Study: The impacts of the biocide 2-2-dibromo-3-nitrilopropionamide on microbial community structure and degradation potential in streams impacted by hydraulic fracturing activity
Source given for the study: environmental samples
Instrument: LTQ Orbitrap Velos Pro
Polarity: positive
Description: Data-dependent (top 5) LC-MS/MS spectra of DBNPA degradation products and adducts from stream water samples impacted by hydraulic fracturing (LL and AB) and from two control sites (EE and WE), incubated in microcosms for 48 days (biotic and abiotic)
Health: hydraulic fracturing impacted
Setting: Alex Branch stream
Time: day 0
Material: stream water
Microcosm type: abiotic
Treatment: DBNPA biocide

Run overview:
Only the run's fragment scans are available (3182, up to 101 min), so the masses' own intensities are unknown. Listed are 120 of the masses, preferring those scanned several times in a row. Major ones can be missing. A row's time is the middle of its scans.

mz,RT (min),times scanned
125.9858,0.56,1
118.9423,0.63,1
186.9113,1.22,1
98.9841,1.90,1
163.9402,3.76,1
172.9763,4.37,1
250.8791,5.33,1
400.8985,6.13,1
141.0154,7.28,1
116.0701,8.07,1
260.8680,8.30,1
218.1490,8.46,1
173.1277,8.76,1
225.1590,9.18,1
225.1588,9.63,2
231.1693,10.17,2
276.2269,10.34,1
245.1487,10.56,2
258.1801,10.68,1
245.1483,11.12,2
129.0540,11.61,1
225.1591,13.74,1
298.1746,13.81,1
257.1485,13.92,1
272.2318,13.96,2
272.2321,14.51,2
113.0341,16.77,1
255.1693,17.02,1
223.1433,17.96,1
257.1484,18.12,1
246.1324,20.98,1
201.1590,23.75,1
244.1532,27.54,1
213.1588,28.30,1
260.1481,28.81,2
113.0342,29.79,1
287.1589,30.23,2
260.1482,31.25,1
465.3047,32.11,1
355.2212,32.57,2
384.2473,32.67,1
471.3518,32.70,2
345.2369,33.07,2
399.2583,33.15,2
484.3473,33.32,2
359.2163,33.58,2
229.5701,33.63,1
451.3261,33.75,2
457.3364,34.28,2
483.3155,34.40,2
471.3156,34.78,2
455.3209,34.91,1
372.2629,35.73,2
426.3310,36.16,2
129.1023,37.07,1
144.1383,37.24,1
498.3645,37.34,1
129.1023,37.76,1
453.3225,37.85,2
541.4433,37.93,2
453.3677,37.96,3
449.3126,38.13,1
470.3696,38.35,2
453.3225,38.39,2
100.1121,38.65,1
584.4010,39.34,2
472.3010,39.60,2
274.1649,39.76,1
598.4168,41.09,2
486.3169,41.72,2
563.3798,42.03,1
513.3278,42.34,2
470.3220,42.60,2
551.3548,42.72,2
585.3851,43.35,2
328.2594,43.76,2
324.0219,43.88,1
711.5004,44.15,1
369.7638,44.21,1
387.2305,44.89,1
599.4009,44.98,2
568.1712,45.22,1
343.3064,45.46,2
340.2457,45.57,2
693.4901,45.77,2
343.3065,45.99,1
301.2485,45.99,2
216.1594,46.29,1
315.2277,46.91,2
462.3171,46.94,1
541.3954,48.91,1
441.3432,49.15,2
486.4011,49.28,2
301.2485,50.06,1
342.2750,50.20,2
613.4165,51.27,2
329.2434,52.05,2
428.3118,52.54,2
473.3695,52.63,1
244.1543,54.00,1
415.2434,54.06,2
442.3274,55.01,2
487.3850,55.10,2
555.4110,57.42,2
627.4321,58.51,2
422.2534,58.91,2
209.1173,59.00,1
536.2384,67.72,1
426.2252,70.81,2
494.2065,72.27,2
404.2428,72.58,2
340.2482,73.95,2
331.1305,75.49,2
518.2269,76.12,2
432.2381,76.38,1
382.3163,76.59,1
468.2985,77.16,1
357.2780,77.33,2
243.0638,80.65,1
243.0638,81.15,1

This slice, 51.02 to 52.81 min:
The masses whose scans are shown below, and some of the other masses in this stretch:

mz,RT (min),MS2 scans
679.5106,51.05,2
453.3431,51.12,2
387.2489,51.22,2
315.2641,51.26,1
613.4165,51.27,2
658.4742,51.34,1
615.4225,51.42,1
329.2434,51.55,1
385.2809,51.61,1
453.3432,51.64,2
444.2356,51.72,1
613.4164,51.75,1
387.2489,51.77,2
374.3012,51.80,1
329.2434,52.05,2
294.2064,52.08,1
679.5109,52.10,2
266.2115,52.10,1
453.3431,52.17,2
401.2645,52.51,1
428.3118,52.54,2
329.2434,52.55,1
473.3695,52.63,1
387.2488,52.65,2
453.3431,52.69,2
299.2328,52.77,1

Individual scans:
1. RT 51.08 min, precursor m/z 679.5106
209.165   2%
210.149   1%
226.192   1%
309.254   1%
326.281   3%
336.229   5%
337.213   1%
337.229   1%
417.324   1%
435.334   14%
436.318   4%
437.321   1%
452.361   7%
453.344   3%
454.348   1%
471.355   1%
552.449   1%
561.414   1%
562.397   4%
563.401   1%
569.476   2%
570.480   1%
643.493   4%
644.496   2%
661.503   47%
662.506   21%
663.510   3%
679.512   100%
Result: Ion C36H67N6O6+, likely [M+H]+ of C36H66N6O6; structure open.
Fragment ions: 209.165 C12H21N2O+; 326.281 C18H36N3O2+; 336.229 C18H30N3O3+; 435.334 C24H43N4O3+; 436.318 C24H42N3O4+; 452.361 C24H46N5O3+; 453.344 C24H45N4O4+; 562.397 C30H52N5O5+ loss of C6H15NO; 643.493 C36H63N6O4+ loss of 2 H2O; 661.503 C36H65N6O5+ loss of H2O; 679.512 C36H67N6O6+ (precursor)
Structure candidates for C36H66N6O6 [M+H]+, most likely first: O=C1CCCCC(=O)NCCCCCCNC(=O)CCCCC(=O)NCCCCCCNC(=O)CCCCC(=O)NCCCCCCN1, p=17%; something else, p=83%

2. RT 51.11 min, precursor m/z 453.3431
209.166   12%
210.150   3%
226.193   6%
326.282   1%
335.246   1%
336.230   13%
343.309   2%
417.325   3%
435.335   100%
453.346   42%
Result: [M+H]+ of C24H44N4O4; best candidate, uncertain: O=C1CCCCC(=O)NCCCCCCNC(=O)CCCCC(=O)NCCCCCCN1. Class: Lactams.
Fragment ions: 209.166 C12H21N2O+; 435.335 C24H43N4O3+ loss of H2O; 453.346 C24H45N4O4+ (precursor)
Structure candidates for C24H44N4O4 [M+H]+, most likely first: O=C1CCCCC(=O)NCCCCCCNC(=O)CCCCC(=O)NCCCCCCN1, p=64%; O=C1CCCCCNC(=O)CCCCCNC(=O)CCCCCNC(=O)CCCCCN1, p=8%; something else, p=28%

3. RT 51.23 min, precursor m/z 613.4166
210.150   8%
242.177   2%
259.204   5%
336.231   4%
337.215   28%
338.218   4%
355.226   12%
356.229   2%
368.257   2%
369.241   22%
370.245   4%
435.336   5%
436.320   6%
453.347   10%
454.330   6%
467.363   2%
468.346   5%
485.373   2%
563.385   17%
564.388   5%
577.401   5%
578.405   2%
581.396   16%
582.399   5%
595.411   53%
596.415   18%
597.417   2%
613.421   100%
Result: Ion C31H57N4O8+, likely [M+H]+ of C31H56N4O8; structure open.

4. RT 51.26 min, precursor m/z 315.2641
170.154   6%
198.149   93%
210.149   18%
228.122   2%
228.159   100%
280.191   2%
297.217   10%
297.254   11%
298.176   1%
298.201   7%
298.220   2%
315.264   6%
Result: Ion C17H35N2O3+, likely [M+H]+ of C17H34N2O3; structure open. Class: Fatty Acyls.
Fragment ions: 170.154 C10H20NO+ loss of C7H15NO2; 198.149 C11H20NO2+ loss of C6H15NO; 228.159 C12H22NO3+ loss of C5H13N; 297.254 C17H33N2O2+ loss of H2O; 315.264 C17H35N2O3+ (precursor)
Structure candidates for C17H34N2O3 [M+H]+, most likely first: CCCCCNC(=O)CCCCC(=O)NCCCCCCO (in silico), p=17%; something else, p=83%

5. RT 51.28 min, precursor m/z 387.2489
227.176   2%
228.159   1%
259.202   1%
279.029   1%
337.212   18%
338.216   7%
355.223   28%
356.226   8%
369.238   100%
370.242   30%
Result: Ion C19H35N2O6+, likely [M+H]+ of C19H34N2O6; structure open. This scan alone may not settle the call.
Fragment ions: 337.212 C18H29N2O4+; 355.223 C18H31N2O5+ loss of CH4O; 369.238 C19H33N2O5+ loss of H2O
Structure candidates for C19H34N2O6 [M+H]+, most likely first: COC(=O)CCCCC(=O)NCCCCCCNC(=O)CCCCC(=O)O (in silico), p=11%; something else, p=89%

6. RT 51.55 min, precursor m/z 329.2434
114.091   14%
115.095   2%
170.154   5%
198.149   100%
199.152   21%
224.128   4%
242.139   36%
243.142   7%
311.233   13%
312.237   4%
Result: Ion C17H33N2O4+, likely [M+H]+ of C17H32N2O4; structure open. Class: Fatty Acyls.
Fragment ions: 114.091 C6H12NO+; 170.154 C10H20NO+ loss of C7H13NO3; 198.149 C11H20NO2+ loss of C6H13NO2; 242.139 C12H20NO4+ loss of C5H13N; 311.233 C17H31N2O3+ loss of H2O

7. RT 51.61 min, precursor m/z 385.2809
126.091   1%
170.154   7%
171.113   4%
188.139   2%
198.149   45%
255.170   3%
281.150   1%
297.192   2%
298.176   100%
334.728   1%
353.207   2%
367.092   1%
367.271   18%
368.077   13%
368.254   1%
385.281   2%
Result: Best ion formula, uncertain: C19H37N4O4+.
Fragment ions: 170.154 C10H20NO+; 171.113 C8H15N2O2+; 198.149 C11H20NO2+ loss of C8H17N3O2; 298.176 C14H24N3O4+ loss of C5H13N; 367.271 C19H35N4O3+ loss of H2O; 385.281 C19H37N4O4+ (precursor)
Structure candidates for C19H36N4O4 [M+H]+, most likely first: CC(=O)NC(CC(C)C)C(=O)NC(C(=O)NC(C=O)CCCCN)C(C)C, p=10%; CC(C)CCNC(=O)C(CC(C)C)NC(=O)C1OC1C(=O)NCCCCN (in silico), p=4%; something else, p=86%

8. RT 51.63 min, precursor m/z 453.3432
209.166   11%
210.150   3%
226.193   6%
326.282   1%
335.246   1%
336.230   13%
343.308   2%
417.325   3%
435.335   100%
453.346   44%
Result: [M+H]+ of C24H44N4O4; best candidate, uncertain: O=C1CCCCC(=O)NCCCCCCNC(=O)CCCCC(=O)NCCCCCCN1.
Fragment ions: 209.166 C12H21N2O+; 435.335 C24H43N4O3+ loss of H2O; 453.346 C24H45N4O4+ (precursor)
Structure candidates for C24H44N4O4 [M+H]+, most likely first: O=C1CCCCC(=O)NCCCCCCNC(=O)CCCCC(=O)NCCCCCCN1, p=64%; O=C1CCCCCNC(=O)CCCCCNC(=O)CCCCCNC(=O)CCCCCN1, p=8%; something else, p=28%

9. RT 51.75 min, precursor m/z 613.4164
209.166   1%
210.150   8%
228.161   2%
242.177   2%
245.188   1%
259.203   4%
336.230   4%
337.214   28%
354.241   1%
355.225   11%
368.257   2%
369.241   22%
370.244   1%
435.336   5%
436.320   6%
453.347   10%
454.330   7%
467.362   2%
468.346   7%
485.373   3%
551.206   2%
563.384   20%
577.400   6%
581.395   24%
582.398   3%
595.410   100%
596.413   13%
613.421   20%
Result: Ion C31H57N4O8+, likely [M+H]+ of C31H56N4O8; structure open.
Fragment ions: 210.150 C12H20NO2+; 259.203 C13H27N2O3+; 355.225 C18H31N2O5+; 369.241 C19H33N2O5+; 563.384 C30H51N4O6+; 577.400 C31H53N4O6+ loss of 2 H2O; 581.395 C30H53N4O7+ loss of CH4O; 595.410 C31H55N4O7+ loss of H2O; 613.421 C31H57N4O8+ (precursor)
Structure candidates for C31H56N4O8 [M+H]+, most likely first: COC(=O)CCCCC(=O)NCCCCCCNC(=O)CCCCC(=O)NCCCCCCNC(=O)CCCCC(=O)O (in silico), p=16%; something else, p=84%

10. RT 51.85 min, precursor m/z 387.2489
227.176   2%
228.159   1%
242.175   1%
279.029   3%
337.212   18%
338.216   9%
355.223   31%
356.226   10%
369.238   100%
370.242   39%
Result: Ion C19H35N2O6+, likely [M+H]+ of C19H34N2O6; structure open. This scan alone may not settle the call.
Fragment ions: 337.212 C18H29N2O4+; 355.223 C18H31N2O5+ loss of CH4O; 369.238 C19H33N2O5+ loss of H2O
Structure candidates for C19H34N2O6 [M+H]+, most likely first: COC(=O)CCCCC(=O)NCCCCCCNC(=O)CCCCC(=O)O (in silico), p=11%; something else, p=89%

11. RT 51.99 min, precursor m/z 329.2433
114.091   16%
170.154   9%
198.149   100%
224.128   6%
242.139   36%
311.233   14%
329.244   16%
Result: Ion C17H33N2O4+, likely [M+H]+ of C17H32N2O4; structure open.
Fragment ions: 114.091 C6H12NO+; 170.154 C10H20NO+ loss of C7H13NO3; 198.149 C11H20NO2+ loss of C6H13NO2; 242.139 C12H20NO4+ loss of C5H13N; 311.233 C17H31N2O3+ loss of H2O; 329.244 C17H33N2O4+ (precursor)
Structure candidates for C17H32N2O4 [M+H]+, most likely first: CCCCCNC(=O)CCCCC(=O)NCCCCCC(=O)O (in silico), p=21%; something else, p=79%

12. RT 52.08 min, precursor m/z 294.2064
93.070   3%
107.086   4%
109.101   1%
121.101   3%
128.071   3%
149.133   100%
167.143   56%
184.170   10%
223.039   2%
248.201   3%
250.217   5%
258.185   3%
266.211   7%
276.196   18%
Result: Composition C17H28NO3+; not identified further.
Fragment ions: 149.133 C11H17+ loss of C6H11NO3; 167.143 C11H19O+ loss of C6H9NO2; 184.170 C11H22NO+ loss of C6H6O2; 250.217 C16H28NO+ loss of CO2; 266.211 C16H28NO2+ loss of CO; 276.196 C17H26NO2+ loss of H2O

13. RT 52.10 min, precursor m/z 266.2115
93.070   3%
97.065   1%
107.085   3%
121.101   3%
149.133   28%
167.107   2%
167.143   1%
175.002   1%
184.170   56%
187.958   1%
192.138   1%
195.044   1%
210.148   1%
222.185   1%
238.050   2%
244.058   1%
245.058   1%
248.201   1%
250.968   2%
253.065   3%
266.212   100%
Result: Composition C16H28NO2+; not identified further.
Fragment ions: 93.070 C7H9+ loss of C9H19NO2; 107.085 C8H11+ loss of C8H17NO2; 121.101 C9H13+ loss of C7H15NO2; 149.133 C11H17+ loss of C5H11NO2; 184.170 C11H22NO+ loss of C5H6O; 266.212 C16H28NO2+ (precursor)

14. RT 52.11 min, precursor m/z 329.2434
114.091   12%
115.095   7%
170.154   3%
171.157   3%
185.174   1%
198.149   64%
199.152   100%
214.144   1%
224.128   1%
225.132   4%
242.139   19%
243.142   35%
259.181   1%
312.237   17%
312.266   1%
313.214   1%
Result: Ion C17H33N2O4+, likely [M+H]+ of C17H32N2O4; structure open. Some main peaks are unassigned, so the spectrum may be mixed.

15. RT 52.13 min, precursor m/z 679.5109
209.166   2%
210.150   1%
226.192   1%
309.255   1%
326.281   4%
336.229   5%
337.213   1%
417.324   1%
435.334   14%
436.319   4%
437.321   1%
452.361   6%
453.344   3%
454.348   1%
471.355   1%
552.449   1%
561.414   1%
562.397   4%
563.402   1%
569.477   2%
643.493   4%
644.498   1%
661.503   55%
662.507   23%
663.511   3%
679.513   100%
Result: [M+H]+ of C36H66N6O6; best candidate, uncertain: O=C1CCCCC(=O)NCCCCCCNC(=O)CCCCC(=O)NCCCCCCNC(=O)CCCCC(=O)NCCCCCCN1.
Fragment ions: 209.166 C12H21N2O+; 326.281 C18H36N3O2+; 336.229 C18H30N3O3+; 435.334 C24H43N4O3+; 436.319 C24H42N3O4+; 452.361 C24H46N5O3+; 453.344 C24H45N4O4+; 562.397 C30H52N5O5+ loss of C6H15NO; 643.493 C36H63N6O4+ loss of 2 H2O; 661.503 C36H65N6O5+ loss of H2O; 679.513 C36H67N6O6+ (precursor)
Structure candidates for C36H66N6O6 [M+H]+, most likely first: O=C1CCCCC(=O)NCCCCCCNC(=O)CCCCC(=O)NCCCCCCNC(=O)CCCCC(=O)NCCCCCCN1, p=62%; something else, p=38%

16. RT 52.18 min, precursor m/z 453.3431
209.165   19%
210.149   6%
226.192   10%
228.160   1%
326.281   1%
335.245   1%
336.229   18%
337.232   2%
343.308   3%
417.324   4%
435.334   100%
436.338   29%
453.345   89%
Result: [M+H]+ of C24H44N4O4; best candidate, uncertain: O=C1CCCCC(=O)NCCCCCCNC(=O)CCCCC(=O)NCCCCCCN1.
Fragment ions: 209.165 C12H21N2O+; 210.149 C12H20NO2+; 226.192 C12H24N3O+; 336.229 C18H30N3O3+ loss of C6H15NO; 417.324 C24H41N4O2+ loss of 2 H2O; 435.334 C24H43N4O3+ loss of H2O; 453.345 C24H45N4O4+ (precursor)
Structure candidates for C24H44N4O4 [M+H]+, most likely first: O=C1CCCCC(=O)NCCCCCCNC(=O)CCCCC(=O)NCCCCCCN1, p=65%; O=C1CCCCCNC(=O)CCCCCNC(=O)CCCCCNC(=O)CCCCCN1, p=8%; something else, p=27%

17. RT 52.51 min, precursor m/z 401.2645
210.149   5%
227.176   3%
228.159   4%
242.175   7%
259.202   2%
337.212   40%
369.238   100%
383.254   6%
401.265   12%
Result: Ion C20H37N2O6+, likely [M+H]+ of C20H36N2O6; structure open. Class: Fatty Acyls.
Fragment ions: 210.149 C12H20NO2+ loss of C8H17NO4; 242.175 C13H24NO3+ loss of C7H13NO3; 337.212 C18H29N2O4+; 369.238 C19H33N2O5+ loss of CH4O; 383.254 C20H35N2O5+ loss of H2O; 401.265 C20H37N2O6+ (precursor)
Structure candidates for C20H36N2O6 [M+H]+, most likely first: COC(=O)CCCCC(=O)NCCCCCCNC(=O)CCCCC(=O)OC, p=44%; something else, p=56%

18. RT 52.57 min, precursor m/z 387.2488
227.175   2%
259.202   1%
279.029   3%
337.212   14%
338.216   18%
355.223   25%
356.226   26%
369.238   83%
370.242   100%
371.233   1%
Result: Composition C19H35N2O6+; not identified further. This scan alone may not settle the call. Some main peaks are unassigned, so the spectrum may be mixed.

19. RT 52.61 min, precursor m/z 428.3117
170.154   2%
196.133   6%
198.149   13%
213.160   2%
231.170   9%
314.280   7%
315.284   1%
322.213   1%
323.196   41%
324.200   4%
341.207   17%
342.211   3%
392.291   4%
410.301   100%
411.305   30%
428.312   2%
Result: Ion C22H42N3O5+, likely [M+H]+ of C22H41N3O5; structure open.
Fragment ions: 196.133 C11H18NO2+; 198.149 C11H20NO2+; 231.170 C11H23N2O3+ loss of C11H19NO2; 314.280 C17H36N3O2+ loss of C5H6O3; 341.207 C17H29N2O5+ loss of C5H13N; 410.301 C22H40N3O4+ loss of H2O; 428.312 C22H42N3O5+ (precursor)

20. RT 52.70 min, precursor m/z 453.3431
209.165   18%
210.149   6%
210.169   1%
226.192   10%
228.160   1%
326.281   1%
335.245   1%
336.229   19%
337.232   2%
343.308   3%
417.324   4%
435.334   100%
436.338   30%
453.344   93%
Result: [M+H]+ of C24H44N4O4; best candidate, uncertain: O=C1CCCCC(=O)NCCCCCCNC(=O)CCCCC(=O)NCCCCCCN1. Class: Lactams.
Fragment ions: 209.165 C12H21N2O+; 210.149 C12H20NO2+; 226.192 C12H24N3O+; 336.229 C18H30N3O3+ loss of C6H15NO; 417.324 C24H41N4O2+ loss of 2 H2O; 435.334 C24H43N4O3+ loss of H2O; 453.344 C24H45N4O4+ (precursor)
Structure candidates for C24H44N4O4 [M+H]+, most likely first: O=C1CCCCC(=O)NCCCCCCNC(=O)CCCCC(=O)NCCCCCCN1, p=65%; O=C1CCCCCNC(=O)CCCCCNC(=O)CCCCCNC(=O)CCCCCN1, p=8%; something else, p=27%

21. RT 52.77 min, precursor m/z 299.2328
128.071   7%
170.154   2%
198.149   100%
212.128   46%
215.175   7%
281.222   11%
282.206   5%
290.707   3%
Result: Ion C16H31N2O3+, likely [M+H]+ of C16H30N2O3; structure open.
Fragment ions: 128.071 C6H10NO2+ loss of C10H21NO; 198.149 C11H20NO2+ loss of C5H11NO; 212.128 C11H18NO3+ loss of C5H13N; 215.175 C11H23N2O2+ loss of C5H8O; 281.222 C16H29N2O2+ loss of H2O; 282.206 C16H28NO3+ loss of NH3

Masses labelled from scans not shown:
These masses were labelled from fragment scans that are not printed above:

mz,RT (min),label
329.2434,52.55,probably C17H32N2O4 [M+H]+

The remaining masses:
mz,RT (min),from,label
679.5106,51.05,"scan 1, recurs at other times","probably C36H66N6O6 [M+H]+ (perhaps background, or a peak's tail)"
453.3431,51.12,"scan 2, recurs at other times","tentatively O=C1CCCCC(=O)NCCCCCCNC(=O)CCCCC(=O)NCCCCCCN1, C24H44N4O4 [M+H]+, usually a lab contaminant (perhaps background, or a peak's tail)"
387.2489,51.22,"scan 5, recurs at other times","probably C19H34N2O6 [M+H]+ (perhaps background, or a peak's tail)"
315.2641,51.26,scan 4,probably C17H34N2O3 [M+H]+
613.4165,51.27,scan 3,probably C31H56N4O8 [M+H]+
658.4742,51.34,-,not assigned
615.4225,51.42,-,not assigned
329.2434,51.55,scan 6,probably C17H32N2O4 [M+H]+
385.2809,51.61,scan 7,tentatively C19H37N4O4+
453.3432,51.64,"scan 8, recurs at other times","tentatively O=C1CCCCC(=O)NCCCCCCNC(=O)CCCCC(=O)NCCCCCCN1, C24H44N4O4 [M+H]+, usually a lab contaminant (perhaps background, or a peak's tail)"
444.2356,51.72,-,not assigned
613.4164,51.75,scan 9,probably C31H56N4O8 [M+H]+
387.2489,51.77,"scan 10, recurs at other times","probably C19H34N2O6 [M+H]+ (perhaps background, or a peak's tail)"
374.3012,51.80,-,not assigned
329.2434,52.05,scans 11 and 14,probably C17H32N2O4 [M+H]+
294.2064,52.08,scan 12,C17H28NO3+
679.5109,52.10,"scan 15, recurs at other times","tentatively O=C1CCCCC(=O)NCCCCCCNC(=O)CCCCC(=O)NCCCCCCNC(=O)CCCCC(=O)NCCCCCCN1, C36H66N6O6 [M+H]+, usually a lab contaminant (perhaps background, or a peak's tail)"
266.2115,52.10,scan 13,C16H28NO2+
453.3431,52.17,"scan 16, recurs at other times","tentatively O=C1CCCCC(=O)NCCCCCCNC(=O)CCCCC(=O)NCCCCCCN1, C24H44N4O4 [M+H]+, usually a lab contaminant (perhaps background, or a peak's tail)"
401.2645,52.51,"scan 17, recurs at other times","probably C20H36N2O6 [M+H]+ (perhaps background, or a peak's tail)"
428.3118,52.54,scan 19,probably C22H41N3O5 [M+H]+
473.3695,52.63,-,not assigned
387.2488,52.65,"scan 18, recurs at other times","probably C19H35N2O6+ (the spectrum may be mixed) (perhaps background, or a peak's tail)"
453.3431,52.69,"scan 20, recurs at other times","tentatively O=C1CCCCC(=O)NCCCCCCNC(=O)CCCCC(=O)NCCCCCCN1, C24H44N4O4 [M+H]+, usually a lab contaminant (perhaps background, or a peak's tail)"
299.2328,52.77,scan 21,probably C16H30N2O3 [M+H]+